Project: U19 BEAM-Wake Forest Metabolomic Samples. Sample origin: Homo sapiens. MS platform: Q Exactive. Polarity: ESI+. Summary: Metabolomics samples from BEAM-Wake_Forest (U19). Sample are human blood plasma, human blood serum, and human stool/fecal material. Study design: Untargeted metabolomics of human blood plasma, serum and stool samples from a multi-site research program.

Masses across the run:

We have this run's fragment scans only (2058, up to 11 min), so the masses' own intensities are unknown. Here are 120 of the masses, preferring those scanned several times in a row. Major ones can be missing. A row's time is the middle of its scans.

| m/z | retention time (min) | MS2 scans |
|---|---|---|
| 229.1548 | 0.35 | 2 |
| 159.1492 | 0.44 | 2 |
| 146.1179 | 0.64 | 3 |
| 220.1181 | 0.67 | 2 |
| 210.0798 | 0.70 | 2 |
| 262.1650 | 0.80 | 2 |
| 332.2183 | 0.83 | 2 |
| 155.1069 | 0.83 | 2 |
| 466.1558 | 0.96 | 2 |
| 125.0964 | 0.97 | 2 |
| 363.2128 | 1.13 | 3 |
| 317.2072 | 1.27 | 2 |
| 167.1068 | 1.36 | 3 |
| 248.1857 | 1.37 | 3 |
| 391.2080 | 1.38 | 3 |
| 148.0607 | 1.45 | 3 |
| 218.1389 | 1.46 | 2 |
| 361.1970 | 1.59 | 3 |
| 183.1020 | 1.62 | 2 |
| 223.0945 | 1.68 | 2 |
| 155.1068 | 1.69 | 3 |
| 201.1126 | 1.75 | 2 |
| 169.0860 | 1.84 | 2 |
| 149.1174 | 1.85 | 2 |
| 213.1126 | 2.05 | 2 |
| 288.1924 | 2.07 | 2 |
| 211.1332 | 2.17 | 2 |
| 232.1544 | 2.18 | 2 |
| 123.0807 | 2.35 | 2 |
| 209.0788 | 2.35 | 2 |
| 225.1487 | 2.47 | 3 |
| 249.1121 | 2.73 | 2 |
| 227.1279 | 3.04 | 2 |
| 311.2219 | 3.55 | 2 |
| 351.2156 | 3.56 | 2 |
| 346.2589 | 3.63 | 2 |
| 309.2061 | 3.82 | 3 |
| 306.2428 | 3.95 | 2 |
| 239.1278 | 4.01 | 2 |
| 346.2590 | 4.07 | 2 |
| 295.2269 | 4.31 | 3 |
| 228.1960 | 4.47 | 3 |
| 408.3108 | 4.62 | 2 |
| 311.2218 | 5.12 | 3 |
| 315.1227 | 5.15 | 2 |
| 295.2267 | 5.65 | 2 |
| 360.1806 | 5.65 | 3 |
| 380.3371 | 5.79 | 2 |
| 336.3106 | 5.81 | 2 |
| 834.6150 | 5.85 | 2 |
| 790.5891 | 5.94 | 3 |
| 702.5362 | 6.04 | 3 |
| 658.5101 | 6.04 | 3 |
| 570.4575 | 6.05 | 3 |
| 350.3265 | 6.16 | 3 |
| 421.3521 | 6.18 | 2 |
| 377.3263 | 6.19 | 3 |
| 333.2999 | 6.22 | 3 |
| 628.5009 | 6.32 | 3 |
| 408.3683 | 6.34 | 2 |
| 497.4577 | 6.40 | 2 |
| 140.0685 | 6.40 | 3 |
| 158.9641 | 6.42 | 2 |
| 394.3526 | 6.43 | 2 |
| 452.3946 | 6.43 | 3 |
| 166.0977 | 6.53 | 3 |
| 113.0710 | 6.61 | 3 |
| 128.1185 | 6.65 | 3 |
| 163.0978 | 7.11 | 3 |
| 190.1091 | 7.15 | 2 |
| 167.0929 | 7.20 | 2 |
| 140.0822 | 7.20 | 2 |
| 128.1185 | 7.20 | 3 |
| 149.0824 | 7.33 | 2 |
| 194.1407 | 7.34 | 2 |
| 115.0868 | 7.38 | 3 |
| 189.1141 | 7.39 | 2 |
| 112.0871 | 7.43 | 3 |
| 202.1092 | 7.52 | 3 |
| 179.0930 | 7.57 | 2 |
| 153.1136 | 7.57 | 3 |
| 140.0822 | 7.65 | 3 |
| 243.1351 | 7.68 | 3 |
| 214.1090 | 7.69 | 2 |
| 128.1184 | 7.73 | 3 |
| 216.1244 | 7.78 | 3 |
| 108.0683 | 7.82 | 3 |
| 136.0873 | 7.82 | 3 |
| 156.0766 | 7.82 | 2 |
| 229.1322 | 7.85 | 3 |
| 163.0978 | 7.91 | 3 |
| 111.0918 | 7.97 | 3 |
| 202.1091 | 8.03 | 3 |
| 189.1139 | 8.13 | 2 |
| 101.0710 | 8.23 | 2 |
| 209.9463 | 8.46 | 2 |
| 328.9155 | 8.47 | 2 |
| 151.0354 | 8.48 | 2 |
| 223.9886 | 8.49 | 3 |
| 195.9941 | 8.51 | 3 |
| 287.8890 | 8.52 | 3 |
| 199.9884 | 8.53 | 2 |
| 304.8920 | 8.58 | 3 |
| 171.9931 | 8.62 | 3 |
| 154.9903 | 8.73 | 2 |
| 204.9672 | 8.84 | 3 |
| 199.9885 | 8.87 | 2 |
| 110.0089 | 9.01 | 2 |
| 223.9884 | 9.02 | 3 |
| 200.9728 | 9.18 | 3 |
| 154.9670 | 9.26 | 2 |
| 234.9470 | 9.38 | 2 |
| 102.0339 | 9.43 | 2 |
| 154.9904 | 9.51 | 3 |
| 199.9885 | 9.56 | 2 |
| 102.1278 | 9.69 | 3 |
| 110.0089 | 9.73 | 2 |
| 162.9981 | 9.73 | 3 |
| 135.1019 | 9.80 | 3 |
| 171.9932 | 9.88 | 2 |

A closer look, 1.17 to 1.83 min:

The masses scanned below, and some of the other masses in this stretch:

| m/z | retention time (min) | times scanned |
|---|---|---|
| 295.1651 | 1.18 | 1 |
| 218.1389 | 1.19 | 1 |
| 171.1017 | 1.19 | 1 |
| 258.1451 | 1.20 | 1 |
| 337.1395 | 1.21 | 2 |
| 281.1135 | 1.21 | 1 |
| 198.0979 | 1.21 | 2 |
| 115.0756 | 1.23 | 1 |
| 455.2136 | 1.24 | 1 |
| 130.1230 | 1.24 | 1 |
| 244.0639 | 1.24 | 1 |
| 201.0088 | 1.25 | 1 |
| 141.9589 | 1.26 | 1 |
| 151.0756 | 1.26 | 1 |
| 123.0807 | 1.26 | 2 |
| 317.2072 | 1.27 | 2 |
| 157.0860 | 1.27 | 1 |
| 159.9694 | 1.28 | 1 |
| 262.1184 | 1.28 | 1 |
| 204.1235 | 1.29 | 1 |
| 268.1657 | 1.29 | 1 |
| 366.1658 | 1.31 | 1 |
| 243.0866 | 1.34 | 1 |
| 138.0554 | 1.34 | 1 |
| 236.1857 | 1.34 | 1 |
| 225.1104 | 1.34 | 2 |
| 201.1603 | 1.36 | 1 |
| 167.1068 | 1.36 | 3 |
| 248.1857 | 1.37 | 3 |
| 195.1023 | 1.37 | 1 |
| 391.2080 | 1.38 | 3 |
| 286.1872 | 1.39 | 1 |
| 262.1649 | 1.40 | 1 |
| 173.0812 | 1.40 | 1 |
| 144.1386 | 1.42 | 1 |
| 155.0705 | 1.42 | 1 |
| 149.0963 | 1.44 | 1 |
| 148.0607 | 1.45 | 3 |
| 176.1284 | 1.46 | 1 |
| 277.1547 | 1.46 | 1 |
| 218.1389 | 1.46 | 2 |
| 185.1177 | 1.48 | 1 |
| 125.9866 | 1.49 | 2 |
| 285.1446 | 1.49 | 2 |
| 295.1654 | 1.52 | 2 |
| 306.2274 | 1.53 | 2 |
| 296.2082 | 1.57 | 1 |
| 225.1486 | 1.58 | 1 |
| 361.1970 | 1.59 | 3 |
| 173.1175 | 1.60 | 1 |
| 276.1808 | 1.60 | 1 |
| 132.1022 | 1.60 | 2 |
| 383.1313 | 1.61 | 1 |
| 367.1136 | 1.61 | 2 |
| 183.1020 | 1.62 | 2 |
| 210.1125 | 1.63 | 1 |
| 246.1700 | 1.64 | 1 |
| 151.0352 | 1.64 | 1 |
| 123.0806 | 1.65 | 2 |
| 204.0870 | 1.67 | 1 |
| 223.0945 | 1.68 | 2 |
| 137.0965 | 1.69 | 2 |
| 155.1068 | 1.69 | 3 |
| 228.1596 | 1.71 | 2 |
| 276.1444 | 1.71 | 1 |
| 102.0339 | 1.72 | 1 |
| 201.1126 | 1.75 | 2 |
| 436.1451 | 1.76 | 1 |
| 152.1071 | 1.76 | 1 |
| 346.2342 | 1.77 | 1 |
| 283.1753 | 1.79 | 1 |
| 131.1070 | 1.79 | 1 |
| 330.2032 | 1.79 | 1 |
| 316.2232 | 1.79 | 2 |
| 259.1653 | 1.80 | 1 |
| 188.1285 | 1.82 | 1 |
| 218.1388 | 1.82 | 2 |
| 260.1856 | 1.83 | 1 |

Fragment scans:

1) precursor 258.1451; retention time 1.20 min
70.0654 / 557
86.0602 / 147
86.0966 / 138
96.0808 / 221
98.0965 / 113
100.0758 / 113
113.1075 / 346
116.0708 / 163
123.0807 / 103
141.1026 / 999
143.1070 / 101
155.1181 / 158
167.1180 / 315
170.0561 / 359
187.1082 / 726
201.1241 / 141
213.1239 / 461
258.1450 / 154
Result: C11H20N3O4+; most likely C11H19N3O4 as [M+H]+. No structure assigned. Confidence 0.88.
Structure candidates for C11H19N3O4 [M+H]+, most likely first:
Ala-Pro-Ala, CC(N)C(=O)N1CCCC1C(=O)NC(C)C(=O)O, p=0.15
Pro-Ala-Ala, CC(NC(=O)C(C)NC(=O)C1CCCN1)C(=O)O, p=0.05
something else, p=0.80
Annotated peaks:
258.1450 C11H20N3O4+ precursor
213.1239 C10H17N2O3+ loss of CH3NO
201.1241 C9H17N2O3+ loss of C2H3NO
187.1082 C8H15N2O3+ loss of C3H5NO
170.0561 C6H8N3O3+ loss of C5H12O
167.1180 C9H15N2O+ loss of C2H5NO3
155.1181 C8H15N2O+
141.1026 C7H13N2O+
123.0807 C8H11O+
116.0708 C5H10NO2+
113.1075 C6H13N2+
100.0758 C5H10NO+
98.0965 C6H12N+
96.0808 C6H10N+
86.0966 C5H12N+
86.0602 C4H8NO+
70.0654 C4H8N+

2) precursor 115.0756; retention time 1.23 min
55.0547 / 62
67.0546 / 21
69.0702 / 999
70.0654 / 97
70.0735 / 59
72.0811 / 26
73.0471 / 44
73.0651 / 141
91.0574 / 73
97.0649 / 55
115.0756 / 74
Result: C6H11O2+; most likely C6H10O2 as [M+H]+. No structure assigned. Confidence 0.99. Class: Lactones.
Structure candidates for C6H10O2 [M+H]+, most likely first:
Caprolactone, O=C1CCCCCO1, p=0.31
5-Hexanolide, CC1CCCC(=O)O1, p=0.05
Gamma-Caprolactone, CCC1CCC(=O)O1, p=0.04
something else, p=0.60
Annotated peaks:
115.0756 C6H11O2+ precursor
97.0649 C6H9O+ loss of H2O
73.0651 C4H9O+ loss of C2H2O
69.0702 C5H9+ loss of CH2O2
55.0547 C4H7+ loss of C2H4O2

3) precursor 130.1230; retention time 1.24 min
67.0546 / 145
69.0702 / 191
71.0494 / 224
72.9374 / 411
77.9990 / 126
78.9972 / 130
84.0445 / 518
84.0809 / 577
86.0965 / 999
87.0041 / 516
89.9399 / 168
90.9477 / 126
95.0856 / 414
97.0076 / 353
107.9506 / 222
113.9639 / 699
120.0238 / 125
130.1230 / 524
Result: Tentative composition C7H16NO+.

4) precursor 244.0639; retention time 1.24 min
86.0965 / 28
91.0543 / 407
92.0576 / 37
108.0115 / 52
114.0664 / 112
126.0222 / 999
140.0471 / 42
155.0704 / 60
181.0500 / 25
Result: Tentatively phenylacetyltaurine, O=C(Cc1ccccc1)NCCS(=O)(=O)O (C10H13NO4S, [M+H]+). Confidence 0.65.
Structure candidates for C10H13NO4S [M+H]+, most likely first:
phenylacetyltaurine, O=C(Cc1ccccc1)NCCS(=O)(=O)O, p=0.65
something else, p=0.35
Annotated peaks:
155.0704 C8H11O3+ loss of C2H3NOS
126.0222 C2H8NO3S+
108.0115 C2H6NO2S+
91.0543 C7H7+

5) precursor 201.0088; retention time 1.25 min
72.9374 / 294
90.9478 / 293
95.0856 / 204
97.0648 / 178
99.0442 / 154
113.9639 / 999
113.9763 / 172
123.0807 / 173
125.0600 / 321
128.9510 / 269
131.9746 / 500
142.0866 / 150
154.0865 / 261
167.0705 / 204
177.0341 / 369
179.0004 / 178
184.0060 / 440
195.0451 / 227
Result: Likely iron adduct ion: FeC7H10N2Na+. Confidence 0.91.

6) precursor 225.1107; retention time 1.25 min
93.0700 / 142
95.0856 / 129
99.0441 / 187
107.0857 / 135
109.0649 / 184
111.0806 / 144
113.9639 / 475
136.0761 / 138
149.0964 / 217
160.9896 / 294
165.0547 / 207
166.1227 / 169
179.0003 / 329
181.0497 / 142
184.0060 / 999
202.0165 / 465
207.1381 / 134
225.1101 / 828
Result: By mass alone: 149.0964 C10H13O+, 111.0806 C7H11O+, 109.0649 C7H9O+, 107.0857 C8H11+, 99.0441 C5H7O2+, 95.0856 C7H11+, 93.0700 C7H9+. Formula: undetermined. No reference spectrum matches.

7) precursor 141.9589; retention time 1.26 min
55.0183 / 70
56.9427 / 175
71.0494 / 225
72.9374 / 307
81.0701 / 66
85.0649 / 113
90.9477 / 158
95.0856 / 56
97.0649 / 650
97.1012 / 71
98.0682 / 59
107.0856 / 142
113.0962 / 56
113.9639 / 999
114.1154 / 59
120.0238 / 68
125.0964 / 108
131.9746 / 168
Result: Likely iron adduct ion: FeC3H4NO2+. Confidence 0.97.

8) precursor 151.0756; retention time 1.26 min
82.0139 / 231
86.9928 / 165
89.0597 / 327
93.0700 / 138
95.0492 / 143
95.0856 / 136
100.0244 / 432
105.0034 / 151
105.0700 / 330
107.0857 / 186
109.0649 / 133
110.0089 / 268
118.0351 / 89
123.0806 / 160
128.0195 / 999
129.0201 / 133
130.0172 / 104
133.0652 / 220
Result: C9H11O2+; most likely C9H10O2 as [M+H]+. No structure assigned. Some main peaks are unassigned, so the spectrum may be mixed.

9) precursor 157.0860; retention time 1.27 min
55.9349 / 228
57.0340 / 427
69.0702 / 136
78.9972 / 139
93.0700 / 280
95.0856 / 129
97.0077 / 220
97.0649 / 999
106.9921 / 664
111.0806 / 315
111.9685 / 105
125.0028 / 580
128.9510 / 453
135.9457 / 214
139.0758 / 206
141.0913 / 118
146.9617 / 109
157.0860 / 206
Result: C8H13O3+; most likely C8H12O3 as [M+H]+. No structure assigned.

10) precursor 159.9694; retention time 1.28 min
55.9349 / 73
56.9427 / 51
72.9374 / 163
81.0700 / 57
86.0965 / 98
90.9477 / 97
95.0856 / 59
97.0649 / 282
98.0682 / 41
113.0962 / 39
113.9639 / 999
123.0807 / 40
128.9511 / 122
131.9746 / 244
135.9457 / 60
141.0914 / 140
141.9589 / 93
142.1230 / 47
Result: Likely inorganic or metal-containing ion. Confidence 0.80.

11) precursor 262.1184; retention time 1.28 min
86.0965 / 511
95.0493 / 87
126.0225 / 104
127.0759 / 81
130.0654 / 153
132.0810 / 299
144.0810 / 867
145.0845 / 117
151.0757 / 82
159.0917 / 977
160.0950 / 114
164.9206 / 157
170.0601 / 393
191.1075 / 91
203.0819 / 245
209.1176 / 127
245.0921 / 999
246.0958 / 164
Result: Tentative: Trp-gly (C13H15N3O3, [M+H]+), NC(Cc1c[nH]c2ccccc12)C(=O)NCC(=O)O, or a close isomer. Compound class: Carboxylic acids and derivatives.
Annotated peaks:
245.0921 C13H13N2O3+ loss of NH3
203.0819 C11H11N2O2+ loss of C2H5NO
170.0601 C11H8NO+ loss of C2H8N2O2
159.0917 C10H11N2+
144.0810 C10H10N+
132.0810 C9H10N+
130.0654 C9H8N+

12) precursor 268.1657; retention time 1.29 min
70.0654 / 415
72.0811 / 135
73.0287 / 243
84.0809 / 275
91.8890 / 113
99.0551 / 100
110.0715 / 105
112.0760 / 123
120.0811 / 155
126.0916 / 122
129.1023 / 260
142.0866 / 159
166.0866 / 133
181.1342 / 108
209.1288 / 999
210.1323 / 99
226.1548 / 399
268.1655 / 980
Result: C13H22N3O3+; most likely C13H21N3O3 as [M+H]+. No structure assigned. Confidence 0.83.
Annotated peaks:
268.1655 C13H22N3O3+ precursor
226.1548 C11H20N3O2+ loss of C2H2O
209.1288 C11H17N2O2+ loss of C2H5NO
181.1342 C10H17N2O+ loss of C3H5NO2
166.0866 C9H12NO2+
142.0866 C7H12NO2+
129.1023 C6H13N2O+
126.0916 C7H12NO+
120.0811 C8H10N+
112.0760 C6H10NO+
110.0715 C5H8N3+
99.0551 C4H7N2O+
84.0809 C5H10N+
73.0287 C3H5O2+
72.0811 C4H10N+
70.0654 C4H8N+

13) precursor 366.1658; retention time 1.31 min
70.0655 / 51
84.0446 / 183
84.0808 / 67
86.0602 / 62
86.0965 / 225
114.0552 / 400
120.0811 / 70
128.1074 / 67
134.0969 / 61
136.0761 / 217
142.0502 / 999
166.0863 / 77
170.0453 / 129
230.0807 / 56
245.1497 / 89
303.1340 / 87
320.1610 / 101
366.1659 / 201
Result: C17H24N3O6+; most likely C17H23N3O6 as [M+H]+. No structure assigned. Confidence 0.86.
Annotated peaks:
366.1659 C17H24N3O6+ precursor
320.1610 C16H22N3O4+ loss of CH2O2
303.1340 C16H19N2O4+ loss of CH5NO2
245.1497 C11H21N2O4+
230.0807 C13H12NO3+
170.0453 C7H8NO4+
166.0863 C9H12NO2+
142.0502 C6H8NO3+
136.0761 C8H10NO+
134.0969 C9H12N+
128.1074 C7H14NO+
120.0811 C8H10N+
114.0552 C5H8NO2+
86.0965 C5H12N+
86.0602 C4H8NO+
84.0808 C5H10N+
84.0446 C4H6NO+
70.0655 C4H8N+

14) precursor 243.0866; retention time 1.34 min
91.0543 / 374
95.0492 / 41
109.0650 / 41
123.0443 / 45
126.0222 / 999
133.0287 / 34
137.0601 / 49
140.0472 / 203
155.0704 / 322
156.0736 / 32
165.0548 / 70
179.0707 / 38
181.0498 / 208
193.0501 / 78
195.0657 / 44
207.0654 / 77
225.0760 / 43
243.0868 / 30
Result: Ion formula C11H15O6+; adduct and structure open. Confidence 1.00. Class: Organooxygen compounds.
Annotated peaks:
243.0868 C11H15O6+ precursor
225.0760 C11H13O5+ loss of H2O
207.0654 C11H11O4+ loss of 2 H2O
195.0657 C10H11O4+ loss of CH4O2
193.0501 C10H9O4+
181.0498 C9H9O4+ loss of C2H6O2
165.0548 C9H9O3+ loss of C2H6O3
155.0704 C8H11O3+ loss of C3H4O3
140.0472 C7H8O3+•
137.0601 C8H9O2+
123.0443 C7H7O2+
109.0650 C7H9O+
95.0492 C6H7O+
91.0543 C7H7+

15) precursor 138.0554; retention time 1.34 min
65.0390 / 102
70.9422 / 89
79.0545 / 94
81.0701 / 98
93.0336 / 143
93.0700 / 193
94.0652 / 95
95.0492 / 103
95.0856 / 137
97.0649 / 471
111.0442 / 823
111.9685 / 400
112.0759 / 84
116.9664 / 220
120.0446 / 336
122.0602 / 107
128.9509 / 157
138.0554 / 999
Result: Tentative composition C7H8NO2+.

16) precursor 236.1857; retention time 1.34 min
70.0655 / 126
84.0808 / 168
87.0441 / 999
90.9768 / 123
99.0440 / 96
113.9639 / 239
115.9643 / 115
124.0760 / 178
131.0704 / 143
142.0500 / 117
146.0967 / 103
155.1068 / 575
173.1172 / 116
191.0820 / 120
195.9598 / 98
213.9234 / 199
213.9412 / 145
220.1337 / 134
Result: C11H26NO4+; most likely C11H22O4 as [M+NH4]+. No structure assigned. Confidence 0.84.
Annotated peaks:
173.1172 C9H17O3+
155.1068 C9H15O2+
99.0440 C5H7O2+
87.0441 C4H7O2+

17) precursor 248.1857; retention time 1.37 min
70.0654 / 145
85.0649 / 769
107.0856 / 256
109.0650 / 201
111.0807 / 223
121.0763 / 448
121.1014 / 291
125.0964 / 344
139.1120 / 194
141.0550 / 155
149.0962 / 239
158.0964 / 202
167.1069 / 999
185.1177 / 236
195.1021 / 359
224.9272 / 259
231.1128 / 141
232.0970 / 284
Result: C12H26NO4+; most likely C12H22O4 as [M+NH4]+. No structure assigned. Confidence 0.90.
Annotated peaks:
185.1177 C10H17O3+
167.1069 C10H15O2+
149.0962 C10H13O+
139.1120 C9H15O+
125.0964 C8H13O+
121.1014 C9H13+
111.0807 C7H11O+
109.0650 C7H9O+
107.0856 C8H11+
85.0649 C5H9O+

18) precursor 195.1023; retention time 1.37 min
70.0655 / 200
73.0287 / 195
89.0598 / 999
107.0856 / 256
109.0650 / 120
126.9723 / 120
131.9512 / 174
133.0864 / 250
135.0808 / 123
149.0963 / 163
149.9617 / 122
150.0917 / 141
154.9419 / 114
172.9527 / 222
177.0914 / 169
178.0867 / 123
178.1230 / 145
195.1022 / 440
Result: Mass differences fit H2O to 177.0914, CH2O2 to 149.0963, C2H4O2 to 135.0808. By mass alone: 150.0917 C9H12NO+, 149.0963 C10H13O+, 135.0808 C9H11O+, 109.0650 C7H9O+, 107.0856 C8H11+, 89.0598 C4H9O2+, 73.0287 C3H5O2+, 70.0655 C4H8N+. Often a marker: 89.0598 (polyethylene glycol unit), 70.0655 (proline immonium); isomers are possible. Formula: undetermined. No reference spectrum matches.

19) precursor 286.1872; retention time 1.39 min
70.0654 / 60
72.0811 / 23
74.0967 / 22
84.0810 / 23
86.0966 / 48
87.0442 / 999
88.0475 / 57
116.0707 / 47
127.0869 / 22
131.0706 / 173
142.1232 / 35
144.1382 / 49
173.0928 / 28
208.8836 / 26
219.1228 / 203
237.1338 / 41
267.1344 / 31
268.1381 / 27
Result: Tentative composition C11H28NO7+. Confidence 0.71.
Structure candidates for C11H24O7 [M+NH4]+, most likely first:
COC(O)COCCOCCOCCOCCO, p=0.14
something else, p=0.86
Annotated peaks:
237.1338 C10H21O6+
219.1228 C10H19O5+
131.0706 C6H11O3+
87.0442 C4H7O2+

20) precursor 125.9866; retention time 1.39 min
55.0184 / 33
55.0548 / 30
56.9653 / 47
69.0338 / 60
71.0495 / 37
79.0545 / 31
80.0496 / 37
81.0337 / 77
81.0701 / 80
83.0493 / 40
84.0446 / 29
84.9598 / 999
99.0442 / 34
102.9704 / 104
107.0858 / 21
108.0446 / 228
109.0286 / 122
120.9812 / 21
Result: Likely calcium adduct ion: CaC3H4NO2+. Confidence 0.65.

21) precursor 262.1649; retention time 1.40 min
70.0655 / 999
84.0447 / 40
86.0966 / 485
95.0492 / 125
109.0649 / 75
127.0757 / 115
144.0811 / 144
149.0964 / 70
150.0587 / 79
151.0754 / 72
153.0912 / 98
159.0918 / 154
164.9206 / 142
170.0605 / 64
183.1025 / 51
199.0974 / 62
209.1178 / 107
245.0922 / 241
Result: Ion formula C12H24NO5+; adduct and structure open. This scan alone may not settle the call. Confidence 0.98.
Annotated peaks:
209.1178 C12H17O3+ loss of 2 H2O + NH3
199.0974 C10H15O4+
183.1025 C10H15O3+
153.0912 C9H13O2+
151.0754 C9H11O2+
149.0964 C10H13O+
127.0757 C7H11O2+
109.0649 C7H9O+
95.0492 C6H7O+

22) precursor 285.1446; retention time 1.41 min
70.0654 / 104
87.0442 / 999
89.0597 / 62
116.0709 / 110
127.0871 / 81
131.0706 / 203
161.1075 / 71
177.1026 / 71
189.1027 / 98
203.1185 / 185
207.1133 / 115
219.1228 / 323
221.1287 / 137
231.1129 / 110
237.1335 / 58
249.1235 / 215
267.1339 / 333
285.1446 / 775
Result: C13H21N2O5+; most likely C13H20N2O5 as [M+H]+. No structure assigned. Confidence 0.89.
Annotated peaks:
285.1446 C13H21N2O5+ precursor
267.1339 C13H19N2O4+ loss of H2O
249.1235 C13H17N2O3+ loss of 2 H2O
231.1129 C13H15N2O2+ loss of 3 H2O
221.1287 C12H17N2O2+ loss of CH2O2 + H2O
219.1228 C10H19O5+ loss of C3H2N2
207.1133 C11H15N2O2+ loss of C2H6O3
203.1185 C12H15N2O+
189.1027 C11H13N2O+
177.1026 C10H13N2O+
161.1075 C10H13N2+
131.0706 C6H11O3+
127.0871 C6H11N2O+
116.0709 C5H10NO2+
89.0597 C4H9O2+
87.0442 C4H7O2+
70.0654 C4H8N+

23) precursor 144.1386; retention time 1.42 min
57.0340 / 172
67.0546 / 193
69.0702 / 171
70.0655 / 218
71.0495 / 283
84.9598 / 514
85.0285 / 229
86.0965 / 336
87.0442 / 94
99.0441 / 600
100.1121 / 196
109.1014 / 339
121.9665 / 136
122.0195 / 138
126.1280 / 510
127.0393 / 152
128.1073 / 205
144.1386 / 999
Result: C8H18NO+; most likely C8H17NO as [M+H]+. No structure assigned. Confidence 0.79.
Annotated peaks:
144.1386 C8H18NO+ precursor
128.1073 C7H14NO+ loss of CH4
126.1280 C8H16N+ loss of H2O
109.1014 C8H13+ loss of H2O + NH3
100.1121 C6H14N+ loss of C2H4O
86.0965 C5H12N+ loss of C3H6O
71.0495 C4H7O+ loss of C4H11N
70.0655 C4H8N+ loss of C4H10O
69.0702 C5H9+ loss of C3H9NO
67.0546 C5H7+
57.0340 C3H5O+ loss of C5H13N

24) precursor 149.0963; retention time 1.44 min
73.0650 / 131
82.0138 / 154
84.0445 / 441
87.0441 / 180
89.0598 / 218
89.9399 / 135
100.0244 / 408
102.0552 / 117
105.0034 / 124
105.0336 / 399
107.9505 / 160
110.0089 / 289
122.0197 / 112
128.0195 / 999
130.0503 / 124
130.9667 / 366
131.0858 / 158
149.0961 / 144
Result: Ion formula C10H13O+; adduct and structure open. Some main peaks are unassigned, so the spectrum may be mixed.

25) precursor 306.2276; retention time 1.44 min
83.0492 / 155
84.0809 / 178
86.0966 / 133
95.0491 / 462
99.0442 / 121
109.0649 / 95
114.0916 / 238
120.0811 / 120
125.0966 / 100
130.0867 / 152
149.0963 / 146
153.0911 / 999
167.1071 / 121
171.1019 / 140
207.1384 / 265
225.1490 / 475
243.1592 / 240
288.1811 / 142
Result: Tentative composition C15H32NO5+. Confidence 0.56.
Annotated peaks:
243.1592 C13H23O4+
225.1490 C13H21O3+
207.1384 C13H19O2+
167.1071 C10H15O2+
153.0911 C9H13O2+
149.0963 C10H13O+
125.0966 C8H13O+
109.0649 C7H9O+
99.0442 C5H7O2+
95.0491 C6H7O+
83.0492 C5H7O+

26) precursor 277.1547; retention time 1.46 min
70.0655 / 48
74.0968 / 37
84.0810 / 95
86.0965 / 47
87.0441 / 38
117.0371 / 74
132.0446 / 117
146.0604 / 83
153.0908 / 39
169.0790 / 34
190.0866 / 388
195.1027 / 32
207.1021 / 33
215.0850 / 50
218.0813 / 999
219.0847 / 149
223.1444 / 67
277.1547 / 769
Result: Tentative composition C15H21N2O3+. Confidence 0.81.
Structure candidates for C15H21N2O3 [M]+, most likely first:
C[N+](C)(C)CCOC(=O)CC1C(=O)Nc2ccccc21 (in silico), p=0.13
something else, p=0.87
Annotated peaks:
277.1547 C15H21N2O3+ precursor
223.1444 C12H19N2O2+ loss of C3H2O
218.0813 C12H12NO3+ loss of C3H9N
190.0866 C11H12NO2+ loss of C4H9NO
146.0604 C9H8NO+
132.0446 C8H6NO+
86.0965 C5H12N+
84.0810 C5H10N+
70.0655 C4H8N+

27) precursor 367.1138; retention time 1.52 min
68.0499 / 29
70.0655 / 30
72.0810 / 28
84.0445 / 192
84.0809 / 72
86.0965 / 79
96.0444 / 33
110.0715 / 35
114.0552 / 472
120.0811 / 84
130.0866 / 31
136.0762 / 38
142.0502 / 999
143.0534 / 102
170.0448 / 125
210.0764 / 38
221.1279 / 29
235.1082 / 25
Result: Tentative composition C16H19N2O8+. Confidence 0.61.
Annotated peaks:
170.0448 C7H8NO4+
142.0502 C6H8NO3+
120.0811 C8H10N+
114.0552 C5H8NO2+
86.0965 C5H12N+
84.0809 C5H10N+
84.0445 C4H6NO+

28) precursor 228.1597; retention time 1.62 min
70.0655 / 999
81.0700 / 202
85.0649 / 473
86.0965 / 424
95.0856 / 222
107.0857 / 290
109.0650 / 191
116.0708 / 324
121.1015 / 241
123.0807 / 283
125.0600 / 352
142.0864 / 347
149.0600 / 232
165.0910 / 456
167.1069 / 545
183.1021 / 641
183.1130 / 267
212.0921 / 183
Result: Ion formula C12H22NO3+; adduct and structure open. Confidence 0.91.
Annotated peaks:
183.1021 C10H15O3+ loss of C2H7N
167.1069 C10H15O2+ loss of C2H7NO
165.0910 C10H13O2+
125.0600 C7H9O2+
123.0807 C8H11O+
121.1015 C9H13+
109.0650 C7H9O+
107.0857 C8H11+
95.0856 C7H11+
85.0649 C5H9O+
81.0700 C6H9+

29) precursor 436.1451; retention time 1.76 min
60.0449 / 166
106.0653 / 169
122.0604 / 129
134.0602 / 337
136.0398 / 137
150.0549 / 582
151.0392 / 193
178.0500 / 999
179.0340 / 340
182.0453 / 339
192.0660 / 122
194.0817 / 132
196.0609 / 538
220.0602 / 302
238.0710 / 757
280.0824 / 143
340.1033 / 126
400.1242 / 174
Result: Ion formula C17H26NO12+; adduct and structure open. Confidence 1.00.
Annotated peaks:
400.1242 C17H22NO10+ loss of 2 H2O
340.1033 C15H18NO8+
238.0710 C11H12NO5+
220.0602 C11H10NO4+
196.0609 C9H10NO4+
194.0817 C10H12NO3+
192.0660 C10H10NO3+
182.0453 C8H8NO4+
179.0340 C9H7O4+
178.0500 C9H8NO3+
151.0392 C8H7O3+
150.0549 C8H8NO2+
136.0398 C7H6NO2+
134.0602 C8H8NO+
122.0604 C7H8NO+
106.0653 C7H8N+
60.0449 C2H6NO+

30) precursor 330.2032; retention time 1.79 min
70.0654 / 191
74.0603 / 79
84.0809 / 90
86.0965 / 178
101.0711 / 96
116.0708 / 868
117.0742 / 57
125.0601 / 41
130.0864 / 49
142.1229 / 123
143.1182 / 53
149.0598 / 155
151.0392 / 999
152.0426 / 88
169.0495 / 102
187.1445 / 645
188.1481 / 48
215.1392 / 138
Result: C15H28N3O5+; most likely C15H27N3O5 as [M+H]+. No structure assigned. Confidence 1.00. Class: Carboxylic acids and derivatives.
Annotated peaks:
215.1392 C10H19N2O3+
187.1445 C9H19N2O2+
169.0495 C8H9O4+
151.0392 C8H7O3+
149.0598 C9H9O2+
143.1182 C7H15N2O+
142.1229 C8H16NO+
130.0864 C6H12NO2+
125.0601 C7H9O2+
116.0708 C5H10NO2+
101.0711 C4H9N2O+
86.0965 C5H12N+
84.0809 C5H10N+
74.0603 C3H8NO+
70.0654 C4H8N+

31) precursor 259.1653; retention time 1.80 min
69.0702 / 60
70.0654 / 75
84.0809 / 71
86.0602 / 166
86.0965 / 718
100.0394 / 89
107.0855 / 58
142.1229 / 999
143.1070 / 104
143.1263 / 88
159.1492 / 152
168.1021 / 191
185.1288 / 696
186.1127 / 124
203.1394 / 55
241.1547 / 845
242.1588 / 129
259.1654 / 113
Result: C12H23N2O4+; most likely C12H22N2O4 as [M+H]+. No structure assigned. Confidence 0.97. Class: Carboxylic acids and derivatives.
Structure candidates for C12H22N2O4 [M+H]+, most likely first:
CCC(=O)NCCCCCNC(=O)CCC(=O)O (in silico), p=0.19
something else, p=0.81
Annotated peaks:
259.1654 C12H23N2O4+ precursor
241.1547 C12H21N2O3+ loss of H2O
203.1394 C9H19N2O3+ loss of C3H4O
186.1127 C9H16NO3+ loss of C3H7NO
185.1288 C9H17N2O2+ loss of C3H6O2
168.1021 C9H14NO2+ loss of C3H9NO2
159.1492 C8H19N2O+
143.1070 C8H15O2+
142.1229 C8H16NO+
107.0855 C8H11+
100.0394 C4H6NO2+
86.0965 C5H12N+
86.0602 C4H8NO+
84.0809 C5H10N+
70.0654 C4H8N+
69.0702 C5H9+

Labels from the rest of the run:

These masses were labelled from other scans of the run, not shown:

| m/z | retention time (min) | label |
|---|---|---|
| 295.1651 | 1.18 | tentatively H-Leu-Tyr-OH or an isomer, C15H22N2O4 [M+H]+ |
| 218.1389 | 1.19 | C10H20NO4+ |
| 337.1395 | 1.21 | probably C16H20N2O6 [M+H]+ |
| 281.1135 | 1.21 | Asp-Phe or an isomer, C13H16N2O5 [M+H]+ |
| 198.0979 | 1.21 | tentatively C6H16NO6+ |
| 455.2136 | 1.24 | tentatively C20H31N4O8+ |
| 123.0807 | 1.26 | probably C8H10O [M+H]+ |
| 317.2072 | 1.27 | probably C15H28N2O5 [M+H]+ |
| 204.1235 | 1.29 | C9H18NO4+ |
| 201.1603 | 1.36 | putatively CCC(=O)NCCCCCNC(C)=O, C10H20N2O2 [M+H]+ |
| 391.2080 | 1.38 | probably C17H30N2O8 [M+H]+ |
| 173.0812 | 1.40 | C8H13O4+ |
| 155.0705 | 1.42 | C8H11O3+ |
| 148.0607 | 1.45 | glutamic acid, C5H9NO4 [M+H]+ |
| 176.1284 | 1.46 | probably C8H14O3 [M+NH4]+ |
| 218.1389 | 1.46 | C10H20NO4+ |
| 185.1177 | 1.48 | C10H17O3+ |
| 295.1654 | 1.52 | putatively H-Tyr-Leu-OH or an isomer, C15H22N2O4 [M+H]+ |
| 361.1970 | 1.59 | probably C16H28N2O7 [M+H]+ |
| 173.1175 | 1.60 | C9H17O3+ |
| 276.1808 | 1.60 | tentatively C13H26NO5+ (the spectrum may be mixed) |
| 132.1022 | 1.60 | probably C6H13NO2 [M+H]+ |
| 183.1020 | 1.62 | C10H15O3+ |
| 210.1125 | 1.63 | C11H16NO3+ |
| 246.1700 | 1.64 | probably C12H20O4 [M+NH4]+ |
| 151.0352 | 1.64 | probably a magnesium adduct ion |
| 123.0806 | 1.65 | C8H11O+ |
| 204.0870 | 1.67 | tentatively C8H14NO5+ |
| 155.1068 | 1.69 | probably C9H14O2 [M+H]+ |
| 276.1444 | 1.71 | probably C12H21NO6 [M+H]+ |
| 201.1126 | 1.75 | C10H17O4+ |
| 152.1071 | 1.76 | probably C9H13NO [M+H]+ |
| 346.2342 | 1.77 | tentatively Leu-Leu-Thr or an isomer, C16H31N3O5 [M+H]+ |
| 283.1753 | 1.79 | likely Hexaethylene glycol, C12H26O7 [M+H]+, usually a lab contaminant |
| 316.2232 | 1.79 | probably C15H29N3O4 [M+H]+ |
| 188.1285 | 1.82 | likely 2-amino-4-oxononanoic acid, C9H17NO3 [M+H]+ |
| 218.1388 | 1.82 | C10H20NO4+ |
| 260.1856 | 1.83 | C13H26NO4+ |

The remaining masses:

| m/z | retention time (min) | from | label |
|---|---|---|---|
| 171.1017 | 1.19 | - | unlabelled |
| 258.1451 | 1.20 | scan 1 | probably C11H19N3O4 [M+H]+ |
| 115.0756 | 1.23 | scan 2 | probably C6H10O2 [M+H]+ |
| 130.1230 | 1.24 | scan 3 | tentatively C7H16NO+ |
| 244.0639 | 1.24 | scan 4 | tentatively phenylacetyltaurine, C10H13NO4S [M+H]+ |
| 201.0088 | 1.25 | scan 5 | probably an iron adduct ion |
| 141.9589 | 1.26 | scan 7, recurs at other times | probably an iron adduct ion (perhaps background, or a peak's tail) |
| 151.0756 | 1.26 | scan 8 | probably C9H10O2 [M+H]+ (the spectrum may be mixed) |
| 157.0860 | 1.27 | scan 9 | probably C8H12O3 [M+H]+ |
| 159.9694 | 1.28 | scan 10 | probably an inorganic or metal-containing ion |
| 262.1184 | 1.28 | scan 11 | tentatively Trp-gly or an isomer, C13H15N3O3 [M+H]+ |
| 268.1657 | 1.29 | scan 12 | probably C13H21N3O3 [M+H]+ |
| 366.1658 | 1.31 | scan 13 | probably C17H23N3O6 [M+H]+ |
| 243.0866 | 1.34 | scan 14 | C11H15O6+ |
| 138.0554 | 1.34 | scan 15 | tentatively C7H8NO2+ |
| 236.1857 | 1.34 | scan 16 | probably C11H22O4 [M+NH4]+ |
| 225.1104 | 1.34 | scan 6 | unlabelled |
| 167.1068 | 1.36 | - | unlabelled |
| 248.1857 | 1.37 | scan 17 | probably C12H22O4 [M+NH4]+ |
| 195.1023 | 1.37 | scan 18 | unlabelled |
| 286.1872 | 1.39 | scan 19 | tentatively C11H28NO7+ |
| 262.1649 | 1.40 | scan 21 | probably C12H24NO5+ |
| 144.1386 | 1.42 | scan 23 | probably C8H17NO [M+H]+ |
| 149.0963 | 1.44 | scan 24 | probably C10H13O+ (the spectrum may be mixed) |
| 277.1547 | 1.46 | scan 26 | tentatively C15H21N2O3+ |
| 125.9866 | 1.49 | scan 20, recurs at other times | probably a calcium adduct ion (perhaps background, or a peak's tail) |
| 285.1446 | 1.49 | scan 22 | probably C13H20N2O5 [M+H]+ |
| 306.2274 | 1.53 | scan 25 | tentatively C15H32NO5+ |
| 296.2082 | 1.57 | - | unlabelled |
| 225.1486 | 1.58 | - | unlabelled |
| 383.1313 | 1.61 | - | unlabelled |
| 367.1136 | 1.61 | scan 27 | tentatively C16H19N2O8+ |
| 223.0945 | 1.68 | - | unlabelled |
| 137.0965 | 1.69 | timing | probably [M+H-H2O]+ of the molecule that gives 155.1068 (C9H14O2) |
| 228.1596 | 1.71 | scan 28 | C12H22NO3+ |
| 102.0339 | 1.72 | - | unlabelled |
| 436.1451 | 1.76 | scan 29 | C17H26NO12+ |
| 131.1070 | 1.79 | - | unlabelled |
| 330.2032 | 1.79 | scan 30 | probably C15H27N3O5 [M+H]+ |
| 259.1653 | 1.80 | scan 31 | probably C12H22N2O4 [M+H]+ |

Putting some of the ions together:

- At 1.69 min, 2 masses probably come from one molecule, C9H14O2: 155.1068 [M+H]+ and 137.0965 [M+H-H2O]+.